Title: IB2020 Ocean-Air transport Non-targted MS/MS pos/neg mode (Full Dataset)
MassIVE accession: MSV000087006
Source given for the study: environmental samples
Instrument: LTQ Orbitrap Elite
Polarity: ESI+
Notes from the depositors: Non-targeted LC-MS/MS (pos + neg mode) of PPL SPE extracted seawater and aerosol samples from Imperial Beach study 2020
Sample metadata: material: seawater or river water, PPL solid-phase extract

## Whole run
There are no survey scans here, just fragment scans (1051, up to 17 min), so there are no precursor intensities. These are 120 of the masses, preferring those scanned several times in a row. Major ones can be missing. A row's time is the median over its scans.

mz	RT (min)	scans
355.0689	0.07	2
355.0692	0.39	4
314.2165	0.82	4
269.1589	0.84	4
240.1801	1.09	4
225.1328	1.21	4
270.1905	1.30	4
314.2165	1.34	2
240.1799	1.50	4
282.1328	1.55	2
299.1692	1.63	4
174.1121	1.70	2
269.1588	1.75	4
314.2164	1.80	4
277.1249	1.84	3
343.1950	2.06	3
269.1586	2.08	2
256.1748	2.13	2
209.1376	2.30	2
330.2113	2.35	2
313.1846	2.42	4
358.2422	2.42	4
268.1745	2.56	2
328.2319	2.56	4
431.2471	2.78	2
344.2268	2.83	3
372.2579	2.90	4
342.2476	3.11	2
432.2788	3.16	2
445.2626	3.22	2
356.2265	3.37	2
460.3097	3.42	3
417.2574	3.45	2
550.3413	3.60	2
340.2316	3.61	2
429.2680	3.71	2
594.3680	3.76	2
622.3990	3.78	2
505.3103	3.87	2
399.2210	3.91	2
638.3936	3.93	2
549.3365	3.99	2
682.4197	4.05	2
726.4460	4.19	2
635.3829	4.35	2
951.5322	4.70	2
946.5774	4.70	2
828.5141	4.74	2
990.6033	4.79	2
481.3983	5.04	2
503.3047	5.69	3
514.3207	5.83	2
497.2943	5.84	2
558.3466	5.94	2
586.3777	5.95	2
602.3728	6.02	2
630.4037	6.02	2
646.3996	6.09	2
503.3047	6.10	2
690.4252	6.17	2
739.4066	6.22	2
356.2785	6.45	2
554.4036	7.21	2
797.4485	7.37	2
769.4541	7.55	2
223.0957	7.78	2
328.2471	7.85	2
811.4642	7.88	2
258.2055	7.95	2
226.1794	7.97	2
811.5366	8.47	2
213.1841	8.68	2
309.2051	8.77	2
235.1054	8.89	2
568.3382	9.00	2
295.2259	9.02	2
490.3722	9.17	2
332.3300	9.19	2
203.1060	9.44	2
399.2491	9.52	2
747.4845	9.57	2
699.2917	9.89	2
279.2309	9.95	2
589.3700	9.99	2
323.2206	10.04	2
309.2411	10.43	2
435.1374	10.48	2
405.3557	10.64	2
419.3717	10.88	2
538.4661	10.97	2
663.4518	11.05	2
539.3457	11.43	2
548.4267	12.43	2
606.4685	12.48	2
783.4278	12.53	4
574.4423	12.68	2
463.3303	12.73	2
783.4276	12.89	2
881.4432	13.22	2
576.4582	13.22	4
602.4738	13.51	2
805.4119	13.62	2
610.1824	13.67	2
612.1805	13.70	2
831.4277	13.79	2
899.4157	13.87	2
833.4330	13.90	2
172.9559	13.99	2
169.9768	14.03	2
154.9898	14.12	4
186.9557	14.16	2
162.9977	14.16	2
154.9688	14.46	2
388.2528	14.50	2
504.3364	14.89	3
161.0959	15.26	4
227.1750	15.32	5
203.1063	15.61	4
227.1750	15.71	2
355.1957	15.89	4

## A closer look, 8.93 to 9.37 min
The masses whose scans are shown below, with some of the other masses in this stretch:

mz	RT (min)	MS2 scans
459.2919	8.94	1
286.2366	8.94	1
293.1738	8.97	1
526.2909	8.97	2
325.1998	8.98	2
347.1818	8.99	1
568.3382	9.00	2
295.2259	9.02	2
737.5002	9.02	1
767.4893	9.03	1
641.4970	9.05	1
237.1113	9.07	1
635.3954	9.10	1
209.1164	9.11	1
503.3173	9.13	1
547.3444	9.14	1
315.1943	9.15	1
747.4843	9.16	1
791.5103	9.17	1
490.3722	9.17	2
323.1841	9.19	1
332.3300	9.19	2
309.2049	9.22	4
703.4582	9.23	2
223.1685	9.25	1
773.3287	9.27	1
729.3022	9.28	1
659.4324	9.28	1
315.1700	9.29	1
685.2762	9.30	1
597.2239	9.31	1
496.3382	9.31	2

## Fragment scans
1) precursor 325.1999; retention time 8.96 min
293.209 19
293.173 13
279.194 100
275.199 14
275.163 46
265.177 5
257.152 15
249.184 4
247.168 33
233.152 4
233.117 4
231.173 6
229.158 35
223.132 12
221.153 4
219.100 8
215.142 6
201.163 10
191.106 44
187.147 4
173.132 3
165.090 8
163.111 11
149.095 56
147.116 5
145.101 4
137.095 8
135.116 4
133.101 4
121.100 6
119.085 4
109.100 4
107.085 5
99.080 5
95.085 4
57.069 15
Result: Ion C18H29O5+, likely [M+H]+ of C18H28O5; structure open. Confidence 0.96.
Peaks:
293.173 = C17H25O4+
279.194 = C17H27O3+
275.163 = C17H23O3+
265.177 = C16H25O3+
257.152 = C17H21O2+
247.168 = C16H23O2+
231.173 = C16H23O+
229.158 = C16H21O+
223.132 = C13H19O3+
221.153 = C14H21O2+
215.142 = C15H19O+
201.163 = C15H21+
191.106 = C12H15O2+
165.090 = C10H13O2+
163.111 = C11H15O+
149.095 = C10H13O+
147.116 = C11H15+
137.095 = C9H13O+
135.116 = C10H15+
121.100 = C9H13+
119.085 = C9H11+
107.085 = C8H11+
99.080 = C6H11O+
57.069 = C4H9+

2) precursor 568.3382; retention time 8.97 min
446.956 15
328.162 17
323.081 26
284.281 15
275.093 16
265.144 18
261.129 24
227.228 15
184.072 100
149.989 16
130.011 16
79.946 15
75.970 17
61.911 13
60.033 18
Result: Tentatively the lipid LPC 22:6 (C30H50NO7P, [M+H]+).

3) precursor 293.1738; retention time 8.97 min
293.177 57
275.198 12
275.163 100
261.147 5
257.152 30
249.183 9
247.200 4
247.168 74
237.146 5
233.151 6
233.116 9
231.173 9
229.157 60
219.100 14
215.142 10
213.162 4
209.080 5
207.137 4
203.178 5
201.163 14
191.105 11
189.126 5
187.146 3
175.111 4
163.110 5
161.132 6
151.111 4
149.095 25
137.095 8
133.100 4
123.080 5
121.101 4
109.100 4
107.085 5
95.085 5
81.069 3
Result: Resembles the [M+H]+ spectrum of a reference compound (CC(C(=O)O)=C1CCC2(C)CCC(O)C(C)C2C1=O, m/z 267.1591); the precursor differs by +C2H2. Ion C17H25O4+, neutral C17H24O4. The link is tentative.
Peaks:
275.163 = C17H23O3+
257.152 = C17H21O2+
247.168 = C16H23O2+
233.151 = C15H21O2+
229.157 = C16H21O+
215.142 = C15H19O+
207.137 = C13H19O2+
201.163 = C15H21+
189.126 = C13H17O+
187.146 = C14H19+
175.111 = C12H15O+
163.110 = C11H15O+
161.132 = C12H17+
151.111 = C10H15O+
149.095 = C10H13O+
137.095 = C9H13O+
133.100 = C10H13+
123.080 = C8H11O+
121.101 = C9H13+
109.100 = C8H13+
107.085 = C8H11+
95.085 = C7H11+
81.069 = C6H9+

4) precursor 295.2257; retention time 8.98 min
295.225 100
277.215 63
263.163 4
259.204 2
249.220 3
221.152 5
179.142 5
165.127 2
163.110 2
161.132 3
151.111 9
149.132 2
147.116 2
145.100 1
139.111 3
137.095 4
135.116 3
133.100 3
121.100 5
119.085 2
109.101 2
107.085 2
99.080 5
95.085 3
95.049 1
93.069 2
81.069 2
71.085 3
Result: Tentatively the lipid FA 18:3;O (C18H30O3, [M+H]+). Confidence 0.52.
Peaks:
295.225 = precursor
277.215 = C18H29O2+
249.220 = C17H29O+
221.152 = C14H21O2+
179.142 = C12H19O+
161.132 = C12H17+
151.111 = C10H15O+
139.111 = C9H15O+
137.095 = C9H13O+
135.116 = C10H15+
133.100 = C10H13+
121.100 = C9H13+
99.080 = C6H11O+
95.085 = C7H11+
71.085 = C5H11+

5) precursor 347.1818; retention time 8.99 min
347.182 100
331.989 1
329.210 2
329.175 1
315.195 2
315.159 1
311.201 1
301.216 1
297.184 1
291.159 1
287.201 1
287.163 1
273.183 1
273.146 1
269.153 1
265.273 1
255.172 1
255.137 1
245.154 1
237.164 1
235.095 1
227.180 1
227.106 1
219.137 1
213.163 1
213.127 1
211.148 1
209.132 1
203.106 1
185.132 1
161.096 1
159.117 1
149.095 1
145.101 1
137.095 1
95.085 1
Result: Comes out with scan 1, and together they fit one molecule, C18H28O5, as [M+H]+ there and [M+Na]+ here. The ion is then C18H28NaO5+.

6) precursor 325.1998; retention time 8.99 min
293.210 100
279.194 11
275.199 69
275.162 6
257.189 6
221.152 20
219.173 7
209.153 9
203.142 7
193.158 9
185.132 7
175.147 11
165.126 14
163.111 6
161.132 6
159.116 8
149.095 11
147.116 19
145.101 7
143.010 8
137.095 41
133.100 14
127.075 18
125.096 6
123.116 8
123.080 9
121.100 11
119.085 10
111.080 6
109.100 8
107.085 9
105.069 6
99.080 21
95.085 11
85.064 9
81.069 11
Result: Ion formula C18H29O5+; adduct and structure open. Confidence 0.98.
Peaks:
279.194 = C17H27O3+
275.162 = C17H23O3+
221.152 = C14H21O2+
219.173 = C15H23O+
209.153 = C13H21O2+
203.142 = C14H19O+
193.158 = C13H21O+
175.147 = C13H19+
165.126 = C11H17O+
163.111 = C11H15O+
161.132 = C12H17+
159.116 = C12H15+
149.095 = C10H13O+
147.116 = C11H15+
145.101 = C11H13+
137.095 = C9H13O+
133.100 = C10H13+
127.075 = C7H11O2+
125.096 = C8H13O+
123.116 = C9H15+
123.080 = C8H11O+
121.100 = C9H13+
119.085 = C9H11+
111.080 = C7H11O+
109.100 = C8H13+
107.085 = C8H11+
105.069 = C8H9+
99.080 = C6H11O+
95.085 = C7H11+
85.064 = C5H9O+
81.069 = C6H9+

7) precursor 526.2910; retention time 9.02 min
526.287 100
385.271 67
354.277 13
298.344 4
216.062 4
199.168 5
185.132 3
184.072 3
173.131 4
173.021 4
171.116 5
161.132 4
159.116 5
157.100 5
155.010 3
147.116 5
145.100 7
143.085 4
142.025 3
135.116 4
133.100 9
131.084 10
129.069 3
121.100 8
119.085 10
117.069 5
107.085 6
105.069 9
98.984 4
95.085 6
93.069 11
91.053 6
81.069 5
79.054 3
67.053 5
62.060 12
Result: Ion formula C27H45NO7P+; adduct and structure open. Confidence 1.00.
Peaks:
526.287 = precursor
385.271 = C25H37O3+
354.277 = C24H36NO+
216.062 = C5H15NO6P+
199.168 = C12H23O2+
185.132 = C14H17+
184.072 = C5H15NO4P+
173.131 = C13H17+
173.021 = C3H10O6P+
171.116 = C13H15+
161.132 = C12H17+
159.116 = C12H15+
157.100 = C12H13+
155.010 = C3H8O5P+
147.116 = C11H15+
145.100 = C11H13+
143.085 = C11H11+
142.025 = C2H9NO4P+
135.116 = C10H15+
133.100 = C10H13+
131.084 = C10H11+
129.069 = C10H9+
121.100 = C9H13+
119.085 = C9H11+
117.069 = C9H9+
107.085 = C8H11+
105.069 = C8H9+
98.984 = H4O4P+
95.085 = C7H11+
93.069 = C7H9+
91.053 = C7H7+
81.069 = C6H9+
79.054 = C6H7+
67.053 = C5H7+
62.060 = C2H8NO+

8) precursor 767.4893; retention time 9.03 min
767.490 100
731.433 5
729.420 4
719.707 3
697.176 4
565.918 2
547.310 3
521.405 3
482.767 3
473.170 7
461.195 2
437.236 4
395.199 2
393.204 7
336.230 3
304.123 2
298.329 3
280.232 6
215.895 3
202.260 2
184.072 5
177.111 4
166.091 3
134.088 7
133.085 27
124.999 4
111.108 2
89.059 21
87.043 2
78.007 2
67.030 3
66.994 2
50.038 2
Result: By mass alone: 133.085 C6H13O3+, 89.059 C4H9O2+, 87.043 C4H7O2+. Possible markers: 133.085 (polyethylene glycol unit), 89.059 (polyethylene glycol unit). Formula: undetermined. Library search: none.

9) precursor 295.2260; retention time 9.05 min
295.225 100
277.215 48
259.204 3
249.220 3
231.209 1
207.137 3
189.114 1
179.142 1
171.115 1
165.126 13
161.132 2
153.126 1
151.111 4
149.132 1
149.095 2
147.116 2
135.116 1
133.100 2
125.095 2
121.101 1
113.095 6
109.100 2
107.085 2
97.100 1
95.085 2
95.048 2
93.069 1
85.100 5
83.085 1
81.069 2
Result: Ion C18H31O3+, likely [M+H]+ of C18H30O3; structure open. Confidence 0.85.
Peaks:
295.225 = precursor
277.215 = C18H29O2+
259.204 = C18H27O+
249.220 = C17H29O+
207.137 = C13H19O2+
165.126 = C11H17O+
151.111 = C10H15O+
147.116 = C11H15+
113.095 = C7H13O+
109.100 = C8H13+
95.085 = C7H11+
85.100 = C6H13+

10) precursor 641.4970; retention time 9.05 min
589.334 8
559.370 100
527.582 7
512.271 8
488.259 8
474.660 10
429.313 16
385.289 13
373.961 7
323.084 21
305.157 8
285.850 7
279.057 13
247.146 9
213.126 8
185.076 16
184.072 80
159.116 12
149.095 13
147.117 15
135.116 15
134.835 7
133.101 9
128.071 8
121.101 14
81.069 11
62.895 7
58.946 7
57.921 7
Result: By mass alone: 159.116 C12H15+, 149.095 C10H13O+, 135.116 C10H15+, 133.101 C10H13+, 81.069 C6H9+. Formula: undetermined. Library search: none.

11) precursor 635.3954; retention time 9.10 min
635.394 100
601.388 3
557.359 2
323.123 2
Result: Tentative composition C30H60NaO12+. Another ion of the same compound would help confirm this.

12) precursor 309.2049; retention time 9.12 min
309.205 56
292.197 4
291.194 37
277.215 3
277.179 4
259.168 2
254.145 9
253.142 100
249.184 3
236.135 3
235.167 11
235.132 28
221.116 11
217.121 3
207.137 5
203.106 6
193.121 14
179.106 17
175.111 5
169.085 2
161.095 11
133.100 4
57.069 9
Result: Ion formula C18H29O4+; adduct and structure open. Confidence 0.98.
Peaks:
309.205 = precursor
291.194 = C18H27O3+
277.179 = C17H25O3+
253.142 = C14H21O4+
235.132 = C14H19O3+
221.116 = C13H17O3+
207.137 = C13H19O2+
193.121 = C12H17O2+
179.106 = C11H15O2+
175.111 = C12H15O+
161.095 = C11H13O+
57.069 = C4H9+

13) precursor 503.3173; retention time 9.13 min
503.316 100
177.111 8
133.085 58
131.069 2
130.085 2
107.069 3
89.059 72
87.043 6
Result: By mass alone: 133.085 C6H13O3+, 89.059 C4H9O2+, 87.043 C4H7O2+. Possible markers: 133.085 (polyethylene glycol unit), 89.059 (polyethylene glycol unit). Candidate ion formulas, none certain: C24H48NaO9+ 0.24. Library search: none.

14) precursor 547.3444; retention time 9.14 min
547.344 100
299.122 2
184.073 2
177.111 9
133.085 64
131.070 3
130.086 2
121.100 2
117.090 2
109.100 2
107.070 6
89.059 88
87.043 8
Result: Tentative composition C26H52NaO10+. Another ion of the same compound would help confirm this. Confidence 0.65.
Peaks:
547.344 = precursor
177.111 = C8H17O4+
133.085 = C6H13O3+
107.070 = C4H11O3+
89.059 = C4H9O2+
87.043 = C4H7O2+

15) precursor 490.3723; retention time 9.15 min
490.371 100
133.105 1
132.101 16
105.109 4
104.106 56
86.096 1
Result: Likely LDGCC 16:0, CCCCCCCCCCCCCCCC(=O)OCC(O)COC(OCC[N+](C)(C)C)C(=O)[O-] or a close isomer (C26H51NO7, [M+H]+). Confidence 0.84.
Peaks:
490.371 = precursor
132.101 = C6H14NO2+
104.106 = C5H14NO+

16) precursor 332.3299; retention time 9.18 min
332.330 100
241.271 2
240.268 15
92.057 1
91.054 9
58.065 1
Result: Benzyl-dimethyl-tetradecylammonium, CCCCCCCCCCCCCC[N+](C)(C)Cc1ccccc1 or a close isomer (C23H42N, [M]+). Confidence 0.96.
Peaks:
332.330 = precursor
240.268 = C16H34N+
91.054 = C7H7+
58.065 = C3H8N+

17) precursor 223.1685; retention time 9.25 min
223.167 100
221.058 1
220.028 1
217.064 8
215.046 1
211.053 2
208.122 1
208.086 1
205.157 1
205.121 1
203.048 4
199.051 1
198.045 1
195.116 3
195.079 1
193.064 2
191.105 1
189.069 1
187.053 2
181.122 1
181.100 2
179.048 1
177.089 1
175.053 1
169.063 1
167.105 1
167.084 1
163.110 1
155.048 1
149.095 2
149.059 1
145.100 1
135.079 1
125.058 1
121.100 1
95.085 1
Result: Ion C14H23O2+, likely [M+H]+ of C14H22O2; structure open.

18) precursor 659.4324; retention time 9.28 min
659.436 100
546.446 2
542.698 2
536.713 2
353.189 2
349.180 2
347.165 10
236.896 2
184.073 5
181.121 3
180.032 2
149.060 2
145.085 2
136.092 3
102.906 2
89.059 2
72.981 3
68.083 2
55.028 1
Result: By mass alone: 145.085 C7H13O3+, 89.059 C4H9O2+, 55.028 C2H3N2+. Possible markers: 89.059 (polyethylene glycol unit). Formula: undetermined. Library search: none.

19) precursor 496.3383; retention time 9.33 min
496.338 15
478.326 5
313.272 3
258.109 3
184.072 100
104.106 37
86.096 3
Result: [M+H]+ of LPC 16:0, C24H50NO7P (rule-based lipid annotation).
Peaks:
496.338 = precursor
478.326 = C24H49NO6P+
184.072 = C5H15NO4P+
104.106 = C5H14NO+

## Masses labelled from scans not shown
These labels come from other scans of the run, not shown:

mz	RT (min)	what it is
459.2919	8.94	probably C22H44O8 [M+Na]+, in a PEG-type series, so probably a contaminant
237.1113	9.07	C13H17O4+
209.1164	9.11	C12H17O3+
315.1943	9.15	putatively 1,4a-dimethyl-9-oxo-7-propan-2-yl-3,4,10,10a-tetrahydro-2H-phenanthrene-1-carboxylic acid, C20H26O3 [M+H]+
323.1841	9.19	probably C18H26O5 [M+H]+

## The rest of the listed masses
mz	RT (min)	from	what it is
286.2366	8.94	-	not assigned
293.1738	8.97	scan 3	probably C17H24O4 [M+H]+
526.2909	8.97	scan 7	C27H45NO7P+
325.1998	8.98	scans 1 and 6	probably C18H28O5 [M+H]+
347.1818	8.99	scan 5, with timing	probably [M+Na]+ of the molecule that gives 325.1998 (C18H28O5)
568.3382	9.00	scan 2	tentatively LPC 22:6, C30H50NO7P [M+H]+
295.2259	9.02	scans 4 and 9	tentatively FA 18:3;O, C18H30O3 [M+H]+
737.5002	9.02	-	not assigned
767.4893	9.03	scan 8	not assigned
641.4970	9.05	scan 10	not assigned
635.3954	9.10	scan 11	tentatively C30H60NaO12+, in a PEG-type series, so probably a contaminant
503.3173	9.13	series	probably a PEG-type polymer or detergent, one of a series 44.026 Da apart in neutral mass
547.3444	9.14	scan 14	tentatively C26H52NaO10+, in a PEG-type series, so probably a contaminant
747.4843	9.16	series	probably a PEG-type polymer or detergent, one of a series 44.026 Da apart in neutral mass
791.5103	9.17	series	probably a PEG-type polymer or detergent, one of a series 44.026 Da apart in neutral mass
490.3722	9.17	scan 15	likely LDGCC 16:0 or an isomer, C26H51NO7 [M+H]+
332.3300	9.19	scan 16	Benzyl-dimethyl-tetradecylammonium or an isomer, C23H42N [M]+, usually a lab contaminant
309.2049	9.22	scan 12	C18H29O4+
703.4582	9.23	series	probably a PEG-type polymer or detergent, one of a series 44.026 Da apart in neutral mass
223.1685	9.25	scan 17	probably C14H22O2 [M+H]+
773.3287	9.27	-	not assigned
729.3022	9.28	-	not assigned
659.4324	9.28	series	probably a PEG-type polymer or detergent, one of a series 44.026 Da apart in neutral mass
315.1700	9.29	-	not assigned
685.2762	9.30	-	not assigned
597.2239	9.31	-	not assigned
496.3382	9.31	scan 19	LPC 16:0, C24H50NO7P [M+H]+

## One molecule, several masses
- At 8.98 min, 2 masses probably come from one molecule, C18H28O5: 325.1998 [M+H]+ and 347.1818 [M+Na]+.